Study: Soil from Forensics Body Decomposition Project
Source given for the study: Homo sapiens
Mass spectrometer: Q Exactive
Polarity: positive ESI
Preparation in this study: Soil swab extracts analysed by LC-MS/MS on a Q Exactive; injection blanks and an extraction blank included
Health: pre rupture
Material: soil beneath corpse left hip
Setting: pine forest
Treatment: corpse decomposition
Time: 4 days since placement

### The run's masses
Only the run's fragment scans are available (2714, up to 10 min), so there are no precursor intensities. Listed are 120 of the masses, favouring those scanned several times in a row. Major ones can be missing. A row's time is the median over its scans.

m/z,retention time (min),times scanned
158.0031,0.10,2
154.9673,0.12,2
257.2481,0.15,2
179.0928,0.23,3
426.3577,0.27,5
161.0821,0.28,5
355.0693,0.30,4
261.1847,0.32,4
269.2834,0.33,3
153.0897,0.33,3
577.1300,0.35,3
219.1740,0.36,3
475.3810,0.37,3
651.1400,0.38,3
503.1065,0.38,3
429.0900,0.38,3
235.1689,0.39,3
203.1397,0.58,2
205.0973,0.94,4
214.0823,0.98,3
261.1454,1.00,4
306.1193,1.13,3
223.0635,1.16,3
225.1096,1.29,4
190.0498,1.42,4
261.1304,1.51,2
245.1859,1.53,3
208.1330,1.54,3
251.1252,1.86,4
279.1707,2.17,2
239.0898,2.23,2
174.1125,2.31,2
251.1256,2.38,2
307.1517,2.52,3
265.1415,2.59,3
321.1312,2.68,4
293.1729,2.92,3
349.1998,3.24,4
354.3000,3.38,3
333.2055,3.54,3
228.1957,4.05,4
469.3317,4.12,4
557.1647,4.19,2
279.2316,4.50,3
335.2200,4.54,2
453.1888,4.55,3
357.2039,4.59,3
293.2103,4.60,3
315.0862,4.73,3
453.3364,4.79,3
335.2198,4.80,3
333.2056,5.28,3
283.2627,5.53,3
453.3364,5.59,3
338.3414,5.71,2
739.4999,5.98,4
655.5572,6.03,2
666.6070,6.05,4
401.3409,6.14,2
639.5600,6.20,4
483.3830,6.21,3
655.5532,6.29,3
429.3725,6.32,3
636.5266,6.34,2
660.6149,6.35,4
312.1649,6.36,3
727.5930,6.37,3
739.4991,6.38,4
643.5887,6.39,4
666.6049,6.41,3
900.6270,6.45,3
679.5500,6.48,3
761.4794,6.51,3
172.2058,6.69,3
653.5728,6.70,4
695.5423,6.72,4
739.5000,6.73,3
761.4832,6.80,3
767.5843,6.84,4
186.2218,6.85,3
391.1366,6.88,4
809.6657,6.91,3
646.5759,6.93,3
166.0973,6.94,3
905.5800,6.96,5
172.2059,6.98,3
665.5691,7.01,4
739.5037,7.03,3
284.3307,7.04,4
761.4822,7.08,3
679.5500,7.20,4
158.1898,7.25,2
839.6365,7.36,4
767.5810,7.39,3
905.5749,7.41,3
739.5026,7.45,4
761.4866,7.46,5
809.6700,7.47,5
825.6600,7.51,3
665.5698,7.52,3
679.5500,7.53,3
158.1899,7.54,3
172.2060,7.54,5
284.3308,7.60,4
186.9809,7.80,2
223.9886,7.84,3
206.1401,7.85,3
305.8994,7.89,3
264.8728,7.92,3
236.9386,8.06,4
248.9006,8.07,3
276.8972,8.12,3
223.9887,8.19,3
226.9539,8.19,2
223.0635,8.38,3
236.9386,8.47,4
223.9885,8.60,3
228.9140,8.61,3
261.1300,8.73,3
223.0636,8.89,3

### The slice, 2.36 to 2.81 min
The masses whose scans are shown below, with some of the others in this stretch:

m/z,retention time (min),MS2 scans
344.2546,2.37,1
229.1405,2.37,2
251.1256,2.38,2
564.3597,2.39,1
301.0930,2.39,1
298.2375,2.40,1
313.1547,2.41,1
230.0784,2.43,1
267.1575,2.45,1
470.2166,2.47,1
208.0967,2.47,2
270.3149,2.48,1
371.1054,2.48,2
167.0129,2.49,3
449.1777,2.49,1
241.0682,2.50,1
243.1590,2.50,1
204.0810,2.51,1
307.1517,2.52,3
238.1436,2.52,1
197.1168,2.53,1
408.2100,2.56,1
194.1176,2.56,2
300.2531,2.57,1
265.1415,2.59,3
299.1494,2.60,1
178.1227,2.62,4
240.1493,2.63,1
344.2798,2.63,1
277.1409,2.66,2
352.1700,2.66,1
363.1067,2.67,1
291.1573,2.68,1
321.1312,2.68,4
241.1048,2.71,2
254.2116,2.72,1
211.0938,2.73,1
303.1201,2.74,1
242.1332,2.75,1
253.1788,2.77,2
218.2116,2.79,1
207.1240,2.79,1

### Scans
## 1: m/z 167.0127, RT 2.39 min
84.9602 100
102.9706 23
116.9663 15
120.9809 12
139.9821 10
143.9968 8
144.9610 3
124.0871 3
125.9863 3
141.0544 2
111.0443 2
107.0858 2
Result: Reads as inorganic or metal-containing ion.

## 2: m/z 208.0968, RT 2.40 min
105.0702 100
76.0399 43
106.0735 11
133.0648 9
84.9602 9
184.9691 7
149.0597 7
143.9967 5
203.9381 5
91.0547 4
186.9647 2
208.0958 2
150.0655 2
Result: [M+H]+ of Phenylpropionylglycine (C11H13NO3); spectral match. c1ccc(CCC(=O)NCC(=O)O)cc1.
Peaks: 76.0399: C2H6NO2+ (C9H8O lost); 91.0547: C7H7+ benzyl/tropylium; 105.0702: C8H9+ from *CCc1ccccc1; 133.0648: C9H9O+ from *C(=O)CCc1ccccc1; 149.0597: C9H9O2+ (C2H5NO lost); 208.0958: C11H14NO3+ precursor

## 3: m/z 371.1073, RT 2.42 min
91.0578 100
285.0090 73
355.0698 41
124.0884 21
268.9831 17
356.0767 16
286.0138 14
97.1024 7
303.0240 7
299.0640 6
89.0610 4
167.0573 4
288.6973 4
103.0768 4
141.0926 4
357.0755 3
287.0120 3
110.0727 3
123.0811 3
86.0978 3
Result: Reads as siloxane background ion.

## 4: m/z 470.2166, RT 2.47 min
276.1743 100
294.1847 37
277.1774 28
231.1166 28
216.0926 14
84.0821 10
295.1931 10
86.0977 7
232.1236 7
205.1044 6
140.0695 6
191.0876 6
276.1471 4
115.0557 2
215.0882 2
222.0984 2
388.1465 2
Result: C26H32NO7+; most likely C26H31NO7 as [M+H]+. No structure assigned.
Ranked candidates for C26H31NO7 [M+H]+: CN(C)CCC=C1c2ccccc2CC(OC2OC(C(=O)O)C(O)C(O)C2O)c2ccccc21 (in silico) 0.18; C[N+](C)(CCC=C1c2ccccc2CC(O)c2ccccc21)C1OC(C(=O)[O-])C(O)C(O)C1O 0.09; something else 0.73
Peaks: 231.1166: C18H15+; 276.1743: C20H22N+ (C6H10O7 lost); 294.1847: C20H24NO+ (C6H8O6 lost)

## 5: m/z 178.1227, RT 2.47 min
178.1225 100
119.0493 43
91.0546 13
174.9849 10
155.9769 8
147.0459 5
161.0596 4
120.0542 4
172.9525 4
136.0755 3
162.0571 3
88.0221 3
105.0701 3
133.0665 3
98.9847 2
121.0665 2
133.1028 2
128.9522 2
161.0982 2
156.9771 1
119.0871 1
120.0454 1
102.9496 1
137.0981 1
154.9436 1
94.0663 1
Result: Composition C11H16NO+; not identified further.
Peaks: 91.0546: C7H7+ (C4H9NO lost); 105.0701: C8H9+ (C3H7NO lost); 119.0493: C8H7O+ (C3H9N lost); 136.0755: C8H10NO+ (C3H6 lost); 178.1225: C11H16NO+ precursor

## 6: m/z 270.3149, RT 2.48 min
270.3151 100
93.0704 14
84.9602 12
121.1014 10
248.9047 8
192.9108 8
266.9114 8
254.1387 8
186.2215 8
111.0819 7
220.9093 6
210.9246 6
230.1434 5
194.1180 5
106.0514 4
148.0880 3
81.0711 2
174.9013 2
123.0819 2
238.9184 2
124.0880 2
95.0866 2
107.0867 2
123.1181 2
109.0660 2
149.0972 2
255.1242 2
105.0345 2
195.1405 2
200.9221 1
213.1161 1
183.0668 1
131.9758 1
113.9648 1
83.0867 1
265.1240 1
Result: Ion formula probably C18H40N+.

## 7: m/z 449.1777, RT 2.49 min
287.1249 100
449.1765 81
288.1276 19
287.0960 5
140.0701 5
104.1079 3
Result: C21H30NaO9+; most likely C21H30O9 as [M+Na]+. No structure assigned.
Peaks: 287.1249: C15H20NaO4+ (C6H10O5 lost); 449.1765: C21H30NaO9+ precursor

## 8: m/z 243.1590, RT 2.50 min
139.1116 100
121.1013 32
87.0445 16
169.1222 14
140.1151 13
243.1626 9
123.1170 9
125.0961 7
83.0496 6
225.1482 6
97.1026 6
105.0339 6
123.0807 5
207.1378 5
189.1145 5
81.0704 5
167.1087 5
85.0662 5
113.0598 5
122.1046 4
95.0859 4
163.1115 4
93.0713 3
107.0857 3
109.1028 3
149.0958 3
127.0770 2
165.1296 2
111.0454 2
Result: C13H23O4+; most likely C13H22O4 as [M+H]+. No structure assigned.
Peaks: 81.0704: C6H9+ (C7H14O4 lost); 83.0496: C5H7O+ (C8H16O3 lost); 87.0445: C4H7O2+ (C9H16O2 lost); 105.0339: C7H5O+; 113.0598: C6H9O2+ (C7H14O2 lost); 123.0807: C8H11O+ (C5H12O3 lost); 123.1170: C9H15+ (C4H8O4 lost); 125.0961: C8H13O+ (C5H10O3 lost); 139.1116: C9H15O+ (C4H8O3 lost); 169.1222: C10H17O2+ (C3H6O2 lost); 207.1378: C13H19O2+ (2 H2O lost); 225.1482: C13H21O3+ (H2O lost)

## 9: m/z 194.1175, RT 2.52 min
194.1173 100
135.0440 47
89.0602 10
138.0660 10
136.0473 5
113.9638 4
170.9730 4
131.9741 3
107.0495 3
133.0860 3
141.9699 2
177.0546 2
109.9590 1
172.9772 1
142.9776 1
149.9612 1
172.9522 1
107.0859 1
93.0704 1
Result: Composition C11H16NO2+; not identified further.
Peaks: 107.0495: C7H7O+ (C4H9NO lost); 135.0440: C8H7O2+ (C3H9N lost); 194.1173: C11H16NO2+ precursor

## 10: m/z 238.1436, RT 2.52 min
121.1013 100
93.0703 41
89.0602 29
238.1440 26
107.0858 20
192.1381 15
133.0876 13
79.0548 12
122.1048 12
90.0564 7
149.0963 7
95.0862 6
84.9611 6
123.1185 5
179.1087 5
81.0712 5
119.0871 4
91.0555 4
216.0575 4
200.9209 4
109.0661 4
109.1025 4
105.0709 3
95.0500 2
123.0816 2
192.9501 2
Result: Composition C13H20NO3+; not identified further.
Peaks: 79.0548: C6H7+ (C7H13NO3 lost); 93.0703: C7H9+ (C6H11NO3 lost); 95.0862: C7H11+ (C6H9NO3 lost); 107.0858: C8H11+ (C5H9NO3 lost); 149.0963: C10H13O+ (C3H7NO2 lost); 192.1381: C12H18NO+ (CH2O2 lost); 238.1440: C13H20NO3+ precursor

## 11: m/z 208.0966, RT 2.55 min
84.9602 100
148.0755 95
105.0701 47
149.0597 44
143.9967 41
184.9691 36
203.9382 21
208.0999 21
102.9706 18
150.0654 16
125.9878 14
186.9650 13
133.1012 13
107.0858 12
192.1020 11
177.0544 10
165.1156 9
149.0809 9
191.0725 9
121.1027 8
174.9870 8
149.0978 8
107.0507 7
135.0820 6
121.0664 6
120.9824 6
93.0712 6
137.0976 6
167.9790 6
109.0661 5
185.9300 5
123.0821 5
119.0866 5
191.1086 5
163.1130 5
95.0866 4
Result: C11H14NO3+; most likely C11H13NO3 as [M+H]+. No structure assigned.

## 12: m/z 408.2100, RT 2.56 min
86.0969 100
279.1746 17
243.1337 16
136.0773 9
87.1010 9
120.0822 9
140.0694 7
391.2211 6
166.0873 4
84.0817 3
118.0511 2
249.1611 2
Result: C20H30N3O6+; most likely C20H29N3O6 as [M+H]+. No structure assigned.
Ranked candidates for C20H29N3O6 [M+H]+: CC(C)CC(NC(=O)CCC(N)C(=O)O)C(=O)NC(Cc1ccccc1)C(=O)O (in silico) 0.20; CCC(C)C(NC(=O)CCC(N)C(=O)O)C(=O)NC(Cc1ccccc1)C(=O)O 0.12; something else 0.68
Peaks: 86.0969: C5H12N+; 243.1337: C11H19N2O4+ (C9H11NO2 lost); 279.1746: C18H21N3+•

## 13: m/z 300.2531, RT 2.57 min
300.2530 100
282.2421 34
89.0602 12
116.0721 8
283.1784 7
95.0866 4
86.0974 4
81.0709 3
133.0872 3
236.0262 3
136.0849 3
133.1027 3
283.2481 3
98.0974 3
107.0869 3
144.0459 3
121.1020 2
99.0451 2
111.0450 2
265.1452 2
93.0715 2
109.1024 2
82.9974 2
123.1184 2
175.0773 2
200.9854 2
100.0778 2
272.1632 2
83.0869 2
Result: Composition C17H34NO3+; not identified further.
Ranked candidates for C17H33NO3 [M+H]+: CC1NC(CCCCCCCCCCC(=O)O)CCC1O 0.14; methyl 10-hydroxy-11-piperidin-1-ylundecanoate, COC(=O)CCCCCCCCC(O)CN1CCCCC1 0.09; something else 0.77
Peaks: 81.0709: C6H9+; 86.0974: C5H12N+; 95.0866: C7H11+; 98.0974: C6H12N+; 99.0451: C5H7O2+; 111.0450: C6H7O2+; 282.2421: C17H32NO2+ (H2O lost); 300.2530: C17H34NO3+ precursor

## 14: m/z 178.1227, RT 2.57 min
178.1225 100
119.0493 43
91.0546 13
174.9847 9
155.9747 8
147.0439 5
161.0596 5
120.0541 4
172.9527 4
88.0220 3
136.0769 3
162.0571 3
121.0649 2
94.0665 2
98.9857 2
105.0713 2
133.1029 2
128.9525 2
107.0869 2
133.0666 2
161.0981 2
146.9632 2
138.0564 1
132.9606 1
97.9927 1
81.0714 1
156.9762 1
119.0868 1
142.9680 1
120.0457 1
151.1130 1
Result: Composition C11H16NO+; not identified further.
Peaks: 91.0546: C7H7+ (C4H9NO lost); 119.0493: C8H7O+ (C3H9N lost); 121.0649: C8H9O+ (C3H7N lost); 178.1225: C11H16NO+ precursor

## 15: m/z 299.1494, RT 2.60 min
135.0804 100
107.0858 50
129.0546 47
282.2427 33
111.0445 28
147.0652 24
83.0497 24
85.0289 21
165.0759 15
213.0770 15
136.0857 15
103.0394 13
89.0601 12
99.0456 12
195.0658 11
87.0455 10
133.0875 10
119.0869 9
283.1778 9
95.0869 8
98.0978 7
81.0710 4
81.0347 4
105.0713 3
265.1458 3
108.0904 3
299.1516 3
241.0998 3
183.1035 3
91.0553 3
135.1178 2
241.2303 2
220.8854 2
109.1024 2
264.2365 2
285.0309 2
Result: C15H23O6+; most likely C15H22O6 as [M+H]+. No structure assigned.
Ranked candidates for C15H22O6 [M+H]+: Cc1ccc(C2OCC(O)C(C(O)C(O)CO)O2)cc1C 0.17; Cc1ccc(C2OC(CO)C(O)C(C(O)CO)O2)cc1C 0.08; Cc1ccc(C2OCC(O)C(C(O)C(O)CO)O2)c(C)c1 0.06; something else 0.69
Peaks: 81.0710: C6H9+; 83.0497: C5H7O+; 85.0289: C4H5O2+; 89.0601: C4H9O2+; 103.0394: C4H7O3+ (C11H16O3 lost); 107.0858: C8H11+ (C7H12O6 lost); 111.0445: C6H7O2+ (C9H16O4 lost); 129.0546: C6H9O3+ (C9H14O3 lost); 135.0804: C9H11O+ (C6H12O5 lost); 147.0652: C6H11O4+ (C9H12O2 lost); 165.0759: C6H13O5+ (C9H10O lost); 195.0658: C10H11O4+ (C5H12O2 lost); 213.0770: C10H13O5+ (C5H10O lost); 299.1516: C15H23O6+ precursor

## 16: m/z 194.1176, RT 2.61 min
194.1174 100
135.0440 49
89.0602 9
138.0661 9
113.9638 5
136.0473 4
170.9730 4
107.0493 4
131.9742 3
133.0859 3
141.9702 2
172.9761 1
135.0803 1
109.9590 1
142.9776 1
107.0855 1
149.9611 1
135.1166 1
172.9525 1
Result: Composition C11H16NO2+; not identified further.
Peaks: 107.0493: C7H7O+ (C4H9NO lost); 135.0440: C8H7O2+ (C3H9N lost); 194.1174: C11H16NO2+ precursor

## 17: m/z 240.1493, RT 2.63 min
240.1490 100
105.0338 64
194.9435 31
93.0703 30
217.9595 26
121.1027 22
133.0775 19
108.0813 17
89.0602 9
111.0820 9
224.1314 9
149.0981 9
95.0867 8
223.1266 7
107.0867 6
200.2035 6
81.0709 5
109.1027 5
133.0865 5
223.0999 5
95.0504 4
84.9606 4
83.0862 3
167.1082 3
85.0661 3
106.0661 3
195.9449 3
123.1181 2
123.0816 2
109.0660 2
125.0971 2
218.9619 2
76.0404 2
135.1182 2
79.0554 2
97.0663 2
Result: Ion formula probably C15H18N3+. This spectrum alone may not be enough to confirm it. Much of the strong signal is not assigned to this ion.

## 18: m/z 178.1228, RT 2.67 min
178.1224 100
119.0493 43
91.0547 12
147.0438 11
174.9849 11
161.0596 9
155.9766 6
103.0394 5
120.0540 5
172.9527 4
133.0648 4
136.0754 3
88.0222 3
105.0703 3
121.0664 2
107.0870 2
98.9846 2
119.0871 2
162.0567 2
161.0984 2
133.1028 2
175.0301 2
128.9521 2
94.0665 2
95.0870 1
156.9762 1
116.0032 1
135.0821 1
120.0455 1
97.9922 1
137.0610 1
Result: Composition C11H16NO+; not identified further.
Peaks: 91.0547: C7H7+ (C4H9NO lost); 105.0703: C8H9+ (C3H7NO lost); 119.0493: C8H7O+ (C3H9N lost); 133.0648: C9H9O+ (C2H7N lost); 136.0754: C8H10NO+ (C3H6 lost); 178.1224: C11H16NO+ precursor

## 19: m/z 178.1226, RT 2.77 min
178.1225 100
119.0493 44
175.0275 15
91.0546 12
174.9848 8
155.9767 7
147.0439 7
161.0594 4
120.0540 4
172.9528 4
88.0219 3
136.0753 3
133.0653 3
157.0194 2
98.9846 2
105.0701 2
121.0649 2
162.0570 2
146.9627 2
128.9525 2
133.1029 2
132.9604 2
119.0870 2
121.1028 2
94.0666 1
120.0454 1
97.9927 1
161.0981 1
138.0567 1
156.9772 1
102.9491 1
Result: Composition C11H16NO+; not identified further.
Peaks: 91.0546: C7H7+ (C4H9NO lost); 105.0701: C8H9+ (C3H7NO lost); 119.0493: C8H7O+ (C3H9N lost); 121.0649: C8H9O+ (C3H7N lost); 133.0653: C9H9O+ (C2H7N lost); 136.0753: C8H10NO+ (C3H6 lost); 178.1225: C11H16NO+ precursor

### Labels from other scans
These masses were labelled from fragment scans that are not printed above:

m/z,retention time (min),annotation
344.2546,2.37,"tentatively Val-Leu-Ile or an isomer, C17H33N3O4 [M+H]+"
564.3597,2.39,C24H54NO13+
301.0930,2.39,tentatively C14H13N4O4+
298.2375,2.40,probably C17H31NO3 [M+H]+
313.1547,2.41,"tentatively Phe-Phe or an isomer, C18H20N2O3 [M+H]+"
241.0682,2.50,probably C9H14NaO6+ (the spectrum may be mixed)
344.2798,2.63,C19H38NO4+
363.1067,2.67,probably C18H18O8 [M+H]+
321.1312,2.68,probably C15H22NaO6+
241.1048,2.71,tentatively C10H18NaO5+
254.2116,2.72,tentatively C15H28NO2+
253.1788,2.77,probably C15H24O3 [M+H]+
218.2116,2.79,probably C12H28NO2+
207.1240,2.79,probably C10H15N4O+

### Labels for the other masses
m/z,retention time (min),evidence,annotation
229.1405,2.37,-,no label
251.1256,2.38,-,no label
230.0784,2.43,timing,probably [M+Na]+ of the molecule that gives 208.0967 (putatively Phenylpropionylglycine)
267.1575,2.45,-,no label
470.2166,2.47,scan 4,probably C26H31NO7 [M+H]+
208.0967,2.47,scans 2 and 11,"putatively Phenylpropionylglycine, C11H13NO3 [M+H]+"
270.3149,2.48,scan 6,tentatively C18H40N+
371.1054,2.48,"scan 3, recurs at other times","probably a siloxane background ion (perhaps background, or a peak's tail)"
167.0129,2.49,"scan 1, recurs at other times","probably an inorganic or metal-containing ion (perhaps background, or a peak's tail)"
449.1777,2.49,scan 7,probably C21H30O9 [M+Na]+
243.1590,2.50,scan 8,probably C13H22O4 [M+H]+
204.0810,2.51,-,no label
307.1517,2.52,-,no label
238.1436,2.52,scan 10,C13H20NO3+
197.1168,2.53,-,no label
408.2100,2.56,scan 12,probably C20H29N3O6 [M+H]+
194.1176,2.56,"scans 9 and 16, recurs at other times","C11H16NO2+ (perhaps background, or a peak's tail)"
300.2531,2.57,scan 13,C17H34NO3+
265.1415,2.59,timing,probably [M+Na]+ of the molecule that gives 243.1590 (C13H22O4)
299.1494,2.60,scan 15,probably C15H22O6 [M+H]+
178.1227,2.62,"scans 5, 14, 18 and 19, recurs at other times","C11H16NO+ (perhaps background, or a peak's tail)"
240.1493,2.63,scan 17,tentatively C15H18N3+ (the spectrum may be mixed)
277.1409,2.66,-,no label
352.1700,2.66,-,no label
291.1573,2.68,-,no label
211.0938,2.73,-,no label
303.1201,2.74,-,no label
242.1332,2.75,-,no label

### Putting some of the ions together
- At 2.47 min, 2 masses probably come from one molecule, putatively Phenylpropionylglycine (C11H13NO3): 208.0967 [M+H]+ and 230.0784 [M+Na]+.
- At 2.50 min, 2 masses probably come from one molecule, C13H22O4: 243.1590 [M+H]+ and 265.1415 [M+Na]+.